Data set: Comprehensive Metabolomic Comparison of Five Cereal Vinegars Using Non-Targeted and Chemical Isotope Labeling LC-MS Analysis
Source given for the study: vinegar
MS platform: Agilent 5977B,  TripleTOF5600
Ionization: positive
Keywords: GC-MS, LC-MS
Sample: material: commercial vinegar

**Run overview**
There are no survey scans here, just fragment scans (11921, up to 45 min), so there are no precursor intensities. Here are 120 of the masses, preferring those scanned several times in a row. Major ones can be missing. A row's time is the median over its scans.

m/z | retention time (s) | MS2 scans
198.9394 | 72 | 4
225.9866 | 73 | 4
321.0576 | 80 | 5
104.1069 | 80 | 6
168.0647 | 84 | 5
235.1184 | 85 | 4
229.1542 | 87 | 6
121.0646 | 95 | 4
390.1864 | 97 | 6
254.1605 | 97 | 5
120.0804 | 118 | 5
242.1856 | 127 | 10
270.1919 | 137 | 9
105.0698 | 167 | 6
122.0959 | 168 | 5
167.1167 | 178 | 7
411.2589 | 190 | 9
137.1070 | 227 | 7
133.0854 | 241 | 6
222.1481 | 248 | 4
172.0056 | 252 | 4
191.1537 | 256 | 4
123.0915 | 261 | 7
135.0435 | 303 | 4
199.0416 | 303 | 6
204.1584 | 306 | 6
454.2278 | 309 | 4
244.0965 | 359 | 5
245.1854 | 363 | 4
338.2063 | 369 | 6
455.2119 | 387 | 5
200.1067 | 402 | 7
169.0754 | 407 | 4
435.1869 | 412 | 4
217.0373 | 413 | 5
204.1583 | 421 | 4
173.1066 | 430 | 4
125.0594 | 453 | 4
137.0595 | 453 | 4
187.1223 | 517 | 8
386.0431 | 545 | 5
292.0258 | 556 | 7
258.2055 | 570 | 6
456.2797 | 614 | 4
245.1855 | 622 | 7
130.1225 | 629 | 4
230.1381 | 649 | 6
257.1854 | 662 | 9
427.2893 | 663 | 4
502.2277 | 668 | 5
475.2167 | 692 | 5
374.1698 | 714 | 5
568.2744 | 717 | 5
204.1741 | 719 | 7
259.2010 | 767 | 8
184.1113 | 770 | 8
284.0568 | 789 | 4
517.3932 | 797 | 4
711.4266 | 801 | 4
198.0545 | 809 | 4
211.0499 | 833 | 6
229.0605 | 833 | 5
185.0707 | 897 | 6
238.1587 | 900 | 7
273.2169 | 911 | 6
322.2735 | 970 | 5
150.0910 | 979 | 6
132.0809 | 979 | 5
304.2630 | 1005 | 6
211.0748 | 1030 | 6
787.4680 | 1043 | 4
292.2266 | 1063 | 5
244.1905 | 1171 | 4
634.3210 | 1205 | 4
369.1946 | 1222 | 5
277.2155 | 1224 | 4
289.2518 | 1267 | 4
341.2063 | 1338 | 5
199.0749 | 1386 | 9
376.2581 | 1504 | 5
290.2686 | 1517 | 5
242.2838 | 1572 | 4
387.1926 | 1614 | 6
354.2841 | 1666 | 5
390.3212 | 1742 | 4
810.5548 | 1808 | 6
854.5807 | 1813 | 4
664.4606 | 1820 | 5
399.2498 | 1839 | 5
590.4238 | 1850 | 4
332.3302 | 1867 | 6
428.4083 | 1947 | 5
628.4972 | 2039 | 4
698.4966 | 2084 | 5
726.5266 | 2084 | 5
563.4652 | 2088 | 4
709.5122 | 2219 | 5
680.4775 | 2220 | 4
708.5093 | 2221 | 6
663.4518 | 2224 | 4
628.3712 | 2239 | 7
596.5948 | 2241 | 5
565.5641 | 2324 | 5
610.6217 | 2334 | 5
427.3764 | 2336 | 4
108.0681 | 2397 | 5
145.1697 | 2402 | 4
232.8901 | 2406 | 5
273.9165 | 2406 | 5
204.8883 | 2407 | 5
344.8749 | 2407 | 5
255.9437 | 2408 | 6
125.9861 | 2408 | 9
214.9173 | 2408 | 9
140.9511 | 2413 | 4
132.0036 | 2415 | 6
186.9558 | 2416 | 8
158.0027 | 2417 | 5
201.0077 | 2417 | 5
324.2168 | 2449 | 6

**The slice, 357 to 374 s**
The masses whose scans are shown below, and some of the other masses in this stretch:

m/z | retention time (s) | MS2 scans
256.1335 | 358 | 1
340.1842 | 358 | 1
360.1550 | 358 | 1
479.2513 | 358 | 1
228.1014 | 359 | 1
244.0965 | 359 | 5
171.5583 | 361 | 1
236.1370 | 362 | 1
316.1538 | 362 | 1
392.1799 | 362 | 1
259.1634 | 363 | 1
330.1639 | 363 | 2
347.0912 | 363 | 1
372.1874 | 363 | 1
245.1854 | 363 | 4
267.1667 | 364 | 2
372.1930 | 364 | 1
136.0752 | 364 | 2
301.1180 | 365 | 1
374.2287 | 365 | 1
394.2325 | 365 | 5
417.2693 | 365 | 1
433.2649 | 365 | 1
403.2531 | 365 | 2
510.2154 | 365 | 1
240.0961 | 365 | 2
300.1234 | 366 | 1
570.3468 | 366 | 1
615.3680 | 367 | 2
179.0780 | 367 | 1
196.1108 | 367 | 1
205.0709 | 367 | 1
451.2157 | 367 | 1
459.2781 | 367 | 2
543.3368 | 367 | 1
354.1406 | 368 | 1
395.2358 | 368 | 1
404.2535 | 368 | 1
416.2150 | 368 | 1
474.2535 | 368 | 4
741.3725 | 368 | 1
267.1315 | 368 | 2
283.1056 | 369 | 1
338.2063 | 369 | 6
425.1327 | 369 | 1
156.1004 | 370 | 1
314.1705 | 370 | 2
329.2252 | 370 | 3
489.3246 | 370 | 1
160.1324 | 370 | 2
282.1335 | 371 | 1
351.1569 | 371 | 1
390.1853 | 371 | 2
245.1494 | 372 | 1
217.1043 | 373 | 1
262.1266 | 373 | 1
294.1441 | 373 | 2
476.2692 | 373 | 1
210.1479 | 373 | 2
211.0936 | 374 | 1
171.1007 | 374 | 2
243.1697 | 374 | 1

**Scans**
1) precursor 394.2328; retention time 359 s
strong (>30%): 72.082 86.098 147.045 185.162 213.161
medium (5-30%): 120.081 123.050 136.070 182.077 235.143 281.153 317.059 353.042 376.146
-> Likely formula C20H31N3O5 ([M+H]+, ion C20H32N3O5+).

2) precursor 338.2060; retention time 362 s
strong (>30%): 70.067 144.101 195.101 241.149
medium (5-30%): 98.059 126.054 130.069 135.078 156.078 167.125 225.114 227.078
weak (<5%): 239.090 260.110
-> Likely formula C17H27N3O4 ([M+H]+, ion C17H28N3O4+).

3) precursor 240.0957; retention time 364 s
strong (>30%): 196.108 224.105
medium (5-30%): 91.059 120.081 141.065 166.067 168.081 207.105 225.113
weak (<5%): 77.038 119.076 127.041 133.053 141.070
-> Mass differences fit CO2 to 196.108. Formula: undetermined. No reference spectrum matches.

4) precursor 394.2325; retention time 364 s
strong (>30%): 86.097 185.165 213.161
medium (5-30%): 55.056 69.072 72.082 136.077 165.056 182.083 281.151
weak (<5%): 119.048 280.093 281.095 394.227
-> [M+H]+ of C20H31N3O5; a weak lead is Leu-Val-Tyr, CC(C)CC(N)C(=O)NC(C(=O)NC(Cc1ccc(O)cc1)C(=O)O)C(C)C or something close to it.
Peak assignments: 72.082: C4H10N+; 86.097: C5H12N+; 165.056: C9H9O3+; 182.083: C12H10N2+•; 185.165: C10H21N2O+; 213.161: C11H21N2O2+; 281.151: C14H21N2O4+
Chance of each structure for C20H31N3O5 [M+H]+: Leu-Val-Tyr, CC(C)CC(N)C(=O)NC(C(=O)NC(Cc1ccc(O)cc1)C(=O)O)C(C)C, p=41%; Ile-Val-Tyr, CCC(C)C(N)C(=O)NC(C(=O)NC(Cc1ccc(O)cc1)C(=O)O)C(C)C, p=12%; other, p=47%

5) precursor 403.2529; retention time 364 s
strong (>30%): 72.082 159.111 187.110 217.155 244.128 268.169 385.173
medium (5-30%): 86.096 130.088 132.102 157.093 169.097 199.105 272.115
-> Ion formula probably C18H35N4O6+.

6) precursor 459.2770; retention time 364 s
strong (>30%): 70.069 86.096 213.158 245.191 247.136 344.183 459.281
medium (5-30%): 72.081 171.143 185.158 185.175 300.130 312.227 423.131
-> By mass alone: 86.096 C5H12N+, 72.081 C4H10N+. Formula: undetermined. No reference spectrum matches.

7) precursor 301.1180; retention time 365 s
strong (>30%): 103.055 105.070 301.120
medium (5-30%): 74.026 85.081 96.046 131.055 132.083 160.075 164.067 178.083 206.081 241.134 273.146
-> Ion formula probably C16H17N2O4+.

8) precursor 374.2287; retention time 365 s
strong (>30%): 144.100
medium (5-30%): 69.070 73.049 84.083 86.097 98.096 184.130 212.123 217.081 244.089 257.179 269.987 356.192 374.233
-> By mass alone: 98.096 C6H12N+, 86.097 C5H12N+, 69.070 C5H9+. Formula: undetermined. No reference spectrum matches.

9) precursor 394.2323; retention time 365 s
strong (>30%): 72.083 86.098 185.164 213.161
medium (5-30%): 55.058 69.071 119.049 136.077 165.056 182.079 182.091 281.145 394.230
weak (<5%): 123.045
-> Likely formula C20H31N3O5 ([M+H]+, ion C20H32N3O5+). A better scan would help confirm this.
Peak assignments: 119.049: C8H7O+; 123.045: C7H7O2+; 136.077: C8H10NO+; 165.056: C9H9O3+; 185.164: C10H21N2O+; 213.161: C11H21N2O2+; 394.230: precursor
Chance of each structure for C20H31N3O5 [M+H]+: Ile-Val-Tyr, CCC(C)C(N)C(=O)NC(C(=O)NC(Cc1ccc(O)cc1)C(=O)O)C(C)C, p=6%; Val-Ile-Tyr, CCC(C)C(NC(=O)C(N)C(C)C)C(=O)NC(Cc1ccc(O)cc1)C(=O)O, p=4%; other, p=90%

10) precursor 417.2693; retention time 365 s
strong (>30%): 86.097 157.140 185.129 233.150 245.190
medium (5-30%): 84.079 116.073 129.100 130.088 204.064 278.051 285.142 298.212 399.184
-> By mass alone: 86.097 C5H12N+. Formula: undetermined. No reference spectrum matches.

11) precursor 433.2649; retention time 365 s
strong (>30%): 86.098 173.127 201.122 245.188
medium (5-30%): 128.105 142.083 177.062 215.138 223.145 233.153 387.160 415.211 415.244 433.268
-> Likely formula C19H36N4O7 ([M+H]+, ion C19H37N4O7+). A better scan would help confirm this.
Peak assignments: 173.127: C8H17N2O2+; 177.062: C4H9N4O4+; 215.138: C10H19N2O3+; 223.145: C12H19N2O2+; 233.153: C15H21O2+; 245.188: C12H25N2O3+; 433.268: precursor

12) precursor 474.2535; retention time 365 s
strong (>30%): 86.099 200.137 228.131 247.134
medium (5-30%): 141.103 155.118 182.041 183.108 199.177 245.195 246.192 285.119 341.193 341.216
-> Likely formula C20H35N5O8 ([M+H]+, ion C20H36N5O8+).
Peak assignments: 141.103: C7H13N2O+; 155.118: C8H15N2O+; 182.041: C3H8N3O6+; 183.108: C4H15N4O4+; 228.131: C5H18N5O5+; 246.192: C10H24N5O2+; 247.134: C15H19O3+; 285.119: C11H17N4O5+; 341.193: C13H29N2O8+

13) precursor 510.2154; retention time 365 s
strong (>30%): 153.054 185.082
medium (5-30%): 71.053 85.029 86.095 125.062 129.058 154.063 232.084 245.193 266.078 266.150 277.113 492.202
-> Likely formula C21H32O13 ([M+NH4]+, ion C21H36NO13+).
Peak assignments: 85.029: C4H5O2+; 153.054: C8H9O3+; 154.063: C8H10O3+•; 185.082: C9H13O4+; 266.078: C13H14O6+•
Chance of each structure for C21H32O13 [M+NH4]+: COc1cc(OC2OC(COC3OC(C)C(O)C(O)C3O)C(O)C(O)C2O)cc(OC)c1OC, p=36%; COc1cc(OC2OC(CO)C(O)C(O)C2OC2OC(C)C(O)C(O)C2O)cc(OC)c1OC, p=6%; other, p=58%

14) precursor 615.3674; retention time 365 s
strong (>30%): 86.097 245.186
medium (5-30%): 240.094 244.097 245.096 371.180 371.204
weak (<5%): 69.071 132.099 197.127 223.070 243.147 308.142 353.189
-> Likely formula C28H50N6O9 ([M+H]+, ion C28H51N6O9+).
Peak assignments: 86.097: C5H12N+; 240.094: C5H14N5O6+; 244.097: C14H14NO3+; 245.096: C18H13O+; 245.186: C12H25N2O3+
Chance of each structure for C28H50N6O9 [M+H]+: CC(C)CC(N)C(=O)NC(CCC(=O)O)C(=O)NC(CCC(N)=O)C(=O)NC(CC(C)C)C(=O)NC(CC(C)C)C(=O)O, p=39%; other, p=61%

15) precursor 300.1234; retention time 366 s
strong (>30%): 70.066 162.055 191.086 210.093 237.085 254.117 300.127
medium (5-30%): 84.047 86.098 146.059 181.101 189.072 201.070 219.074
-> Ion formula probably C17H18NO4+. A better scan would help confirm this.

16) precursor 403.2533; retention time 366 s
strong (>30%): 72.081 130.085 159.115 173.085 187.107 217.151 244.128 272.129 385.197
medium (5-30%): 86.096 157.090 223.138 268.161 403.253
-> By mass alone: 86.096 C5H12N+, 72.081 C4H10N+. Formula: undetermined. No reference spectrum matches.

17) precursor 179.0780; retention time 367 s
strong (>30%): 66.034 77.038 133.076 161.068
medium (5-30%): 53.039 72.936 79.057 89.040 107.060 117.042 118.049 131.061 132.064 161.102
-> Mass differences fit H2O to 161.068. By mass alone: 118.049 C4H8NO3+, 66.034 C4H4N+, 53.039 C4H5+. Formula: undetermined. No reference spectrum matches.

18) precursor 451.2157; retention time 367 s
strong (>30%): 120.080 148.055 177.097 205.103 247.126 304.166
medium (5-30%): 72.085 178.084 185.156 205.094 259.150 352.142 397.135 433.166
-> Formula: undetermined. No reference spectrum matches.

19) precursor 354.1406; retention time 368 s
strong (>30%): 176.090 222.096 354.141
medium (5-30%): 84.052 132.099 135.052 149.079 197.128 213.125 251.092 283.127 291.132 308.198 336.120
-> Likely formula C14H19N5O6 ([M+H]+, ion C14H20N5O6+). Likely class: Purine nucleosides.
Peak assignments: 197.128: C10H17N2O2+; 213.125: C10H17N2O3+; 222.096: C8H16NO6+; 354.141: precursor
Chance of each structure for C14H19N5O6 [M+H]+: CCC(Nc1ncnc2c1ncn2C1OC(CO)C(O)C1O)C(=O)O (in silico), p=17%; other, p=83%

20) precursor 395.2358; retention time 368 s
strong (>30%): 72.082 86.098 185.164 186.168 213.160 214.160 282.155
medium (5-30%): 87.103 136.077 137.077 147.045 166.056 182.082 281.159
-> [M+H]+ of C20H31N3O5; a weak lead is Leu-Val-Tyr, CC(C)CC(N)C(=O)NC(C(=O)NC(Cc1ccc(O)cc1)C(=O)O)C(C)C or something close to it. Likely class: Polypeptides. What was isolated is the M+1 isotope of that ion.

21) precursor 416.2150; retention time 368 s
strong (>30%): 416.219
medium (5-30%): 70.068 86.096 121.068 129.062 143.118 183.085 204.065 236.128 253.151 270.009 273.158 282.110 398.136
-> Ion formula probably C20H31N3NaO5+. This ion alone may not settle the call.

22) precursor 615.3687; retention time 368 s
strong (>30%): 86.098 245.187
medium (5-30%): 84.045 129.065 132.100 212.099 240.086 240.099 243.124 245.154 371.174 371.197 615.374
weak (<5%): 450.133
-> Likely formula C28H50N6O9 ([M+H]+, ion C28H51N6O9+).
Peak assignments: 84.045: C4H6NO+; 86.098: C5H12N+; 129.065: C5H9N2O2+; 240.086: C11H14NO5+; 240.099: C10H14N3O4+; 245.154: C16H21O2+; 245.187: C12H25N2O3+; 615.374: precursor
Chance of each structure for C28H50N6O9 [M+H]+: CC(C)CC(N)C(=O)NC(CCC(=O)O)C(=O)NC(CCC(N)=O)C(=O)NC(CC(C)C)C(=O)NC(CC(C)C)C(=O)O, p=39%; other, p=61%

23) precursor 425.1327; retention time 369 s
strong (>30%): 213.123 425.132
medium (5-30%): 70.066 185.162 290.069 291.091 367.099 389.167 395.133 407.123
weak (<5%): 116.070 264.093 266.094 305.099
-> Mass differences fit H2O to 407.123. By mass alone: 116.070 C5H10NO2+. Formula: undetermined. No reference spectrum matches.

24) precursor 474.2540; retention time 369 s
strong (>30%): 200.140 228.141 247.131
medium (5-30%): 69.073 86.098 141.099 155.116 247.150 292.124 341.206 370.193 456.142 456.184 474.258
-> Likely formula C20H35N5O8 ([M+H]+, ion C20H36N5O8+). A better scan would help confirm this.
Peak assignments: 200.140: C9H18N3O2+; 247.131: C10H19N2O5+; 292.124: C9H18N5O6+; 370.193: C12H28N5O8+; 474.258: precursor

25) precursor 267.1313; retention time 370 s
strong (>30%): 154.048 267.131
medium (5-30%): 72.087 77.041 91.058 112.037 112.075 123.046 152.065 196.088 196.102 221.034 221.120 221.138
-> Ion formula probably C11H20N2NaO4+. This ion alone may not settle the call.

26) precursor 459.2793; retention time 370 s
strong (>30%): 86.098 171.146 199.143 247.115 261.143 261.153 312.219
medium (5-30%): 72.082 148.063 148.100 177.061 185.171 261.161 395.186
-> Ion formula probably C21H39N4O7+.
Peak assignments: 72.082: C4H10N+; 86.098: C5H12N+; 148.063: C8H8N2O+•; 148.100: C9H12N2+•; 177.061: C4H9N4O4+; 199.143: C10H19N2O2+; 261.143: C11H21N2O5+; 312.219: C17H30NO4+
Chance of each structure for C21H38N4O7 [M+H]+: CCC(C)C(NC(=O)C(NC(=O)C(N)C(C)C)C(C)C)C(=O)NC(CCC(=O)O)C(=O)O, p=15%; CC(C)CC(N)CC(=O)NC(C(=O)NC(C(=O)NC(CC(=O)O)C(=O)O)C(C)C)C(C)C, p=4%; other, p=81%

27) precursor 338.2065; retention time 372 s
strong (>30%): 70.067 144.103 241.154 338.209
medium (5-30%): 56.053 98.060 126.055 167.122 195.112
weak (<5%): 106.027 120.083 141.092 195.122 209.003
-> Likely formula C17H27N3O4 ([M+H]+, ion C17H28N3O4+).
Peak assignments: 98.060: C5H8NO+; 126.055: C6H8NO2+; 144.103: C7H14NO2+; 195.112: C10H15N2O2+; 241.154: C12H21N2O3+ (C5H7NO lost); 338.209: precursor
Chance of each structure for C17H27N3O4 [M+H]+: CCOC(=O)C1CCCN1C(=O)C1CCCN1C(=O)C1CCCN1 (in silico), p=14%; other, p=86%

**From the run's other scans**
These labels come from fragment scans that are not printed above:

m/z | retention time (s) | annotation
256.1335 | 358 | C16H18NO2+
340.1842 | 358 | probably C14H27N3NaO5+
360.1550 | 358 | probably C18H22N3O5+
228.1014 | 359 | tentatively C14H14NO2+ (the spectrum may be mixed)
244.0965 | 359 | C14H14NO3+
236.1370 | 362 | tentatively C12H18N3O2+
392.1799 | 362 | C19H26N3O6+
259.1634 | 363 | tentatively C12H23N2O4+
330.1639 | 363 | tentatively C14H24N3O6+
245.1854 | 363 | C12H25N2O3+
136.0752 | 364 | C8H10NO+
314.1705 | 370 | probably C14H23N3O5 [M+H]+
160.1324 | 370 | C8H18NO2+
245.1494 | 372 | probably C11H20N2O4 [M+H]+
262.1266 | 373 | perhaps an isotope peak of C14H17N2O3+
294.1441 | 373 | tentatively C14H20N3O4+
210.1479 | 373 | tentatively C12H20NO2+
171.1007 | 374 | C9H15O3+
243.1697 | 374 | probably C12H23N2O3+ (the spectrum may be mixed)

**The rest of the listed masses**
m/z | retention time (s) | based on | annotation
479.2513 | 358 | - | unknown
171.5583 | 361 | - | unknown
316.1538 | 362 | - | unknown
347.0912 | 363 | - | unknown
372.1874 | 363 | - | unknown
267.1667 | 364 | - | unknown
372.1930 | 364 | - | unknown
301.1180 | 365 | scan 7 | tentatively C16H17N2O4+
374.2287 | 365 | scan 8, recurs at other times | unknown (perhaps background, or a peak's tail)
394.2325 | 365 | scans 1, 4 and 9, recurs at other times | tentatively Leu-Val-Tyr or an isomer, C20H31N3O5 [M+H]+ (perhaps background, or a peak's tail)
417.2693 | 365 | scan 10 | unknown
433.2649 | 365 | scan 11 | probably C19H36N4O7 [M+H]+
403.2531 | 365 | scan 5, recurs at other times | tentatively C18H35N4O6+ (perhaps background, or a peak's tail)
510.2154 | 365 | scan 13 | probably C21H32O13 [M+NH4]+
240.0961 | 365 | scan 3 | unknown
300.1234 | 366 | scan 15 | tentatively C17H18NO4+
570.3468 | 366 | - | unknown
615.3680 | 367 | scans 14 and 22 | probably C28H50N6O9 [M+H]+
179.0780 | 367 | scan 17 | unknown
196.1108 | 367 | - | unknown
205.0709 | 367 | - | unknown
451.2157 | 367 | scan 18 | unknown
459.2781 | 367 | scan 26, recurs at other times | tentatively C21H39N4O7+ (perhaps background, or a peak's tail)
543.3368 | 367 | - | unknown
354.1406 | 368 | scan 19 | probably C14H19N5O6 [M+H]+
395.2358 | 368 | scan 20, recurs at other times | perhaps an isotope peak of C20H32N3O5+ (perhaps background, or a peak's tail)
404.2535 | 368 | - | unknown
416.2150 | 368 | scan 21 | tentatively C20H31N3NaO5+
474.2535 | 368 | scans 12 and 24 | probably C20H35N5O8 [M+H]+
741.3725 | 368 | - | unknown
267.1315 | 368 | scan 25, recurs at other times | tentatively C11H20N2NaO4+ (perhaps background, or a peak's tail)
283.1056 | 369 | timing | probably [M+K]+ of the molecule that gives 245.1494 (C11H20N2O4)
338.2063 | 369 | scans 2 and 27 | probably C17H27N3O4 [M+H]+
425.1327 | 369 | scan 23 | unknown
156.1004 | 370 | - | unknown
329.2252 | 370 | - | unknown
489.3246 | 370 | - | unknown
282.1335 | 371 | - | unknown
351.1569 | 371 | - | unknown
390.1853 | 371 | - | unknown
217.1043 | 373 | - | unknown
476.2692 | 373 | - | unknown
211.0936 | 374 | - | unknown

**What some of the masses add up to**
- At 372 s, 2 masses probably come from one molecule, C11H20N2O4: 245.1494 [M+H]+ and 283.1056 [M+K]+.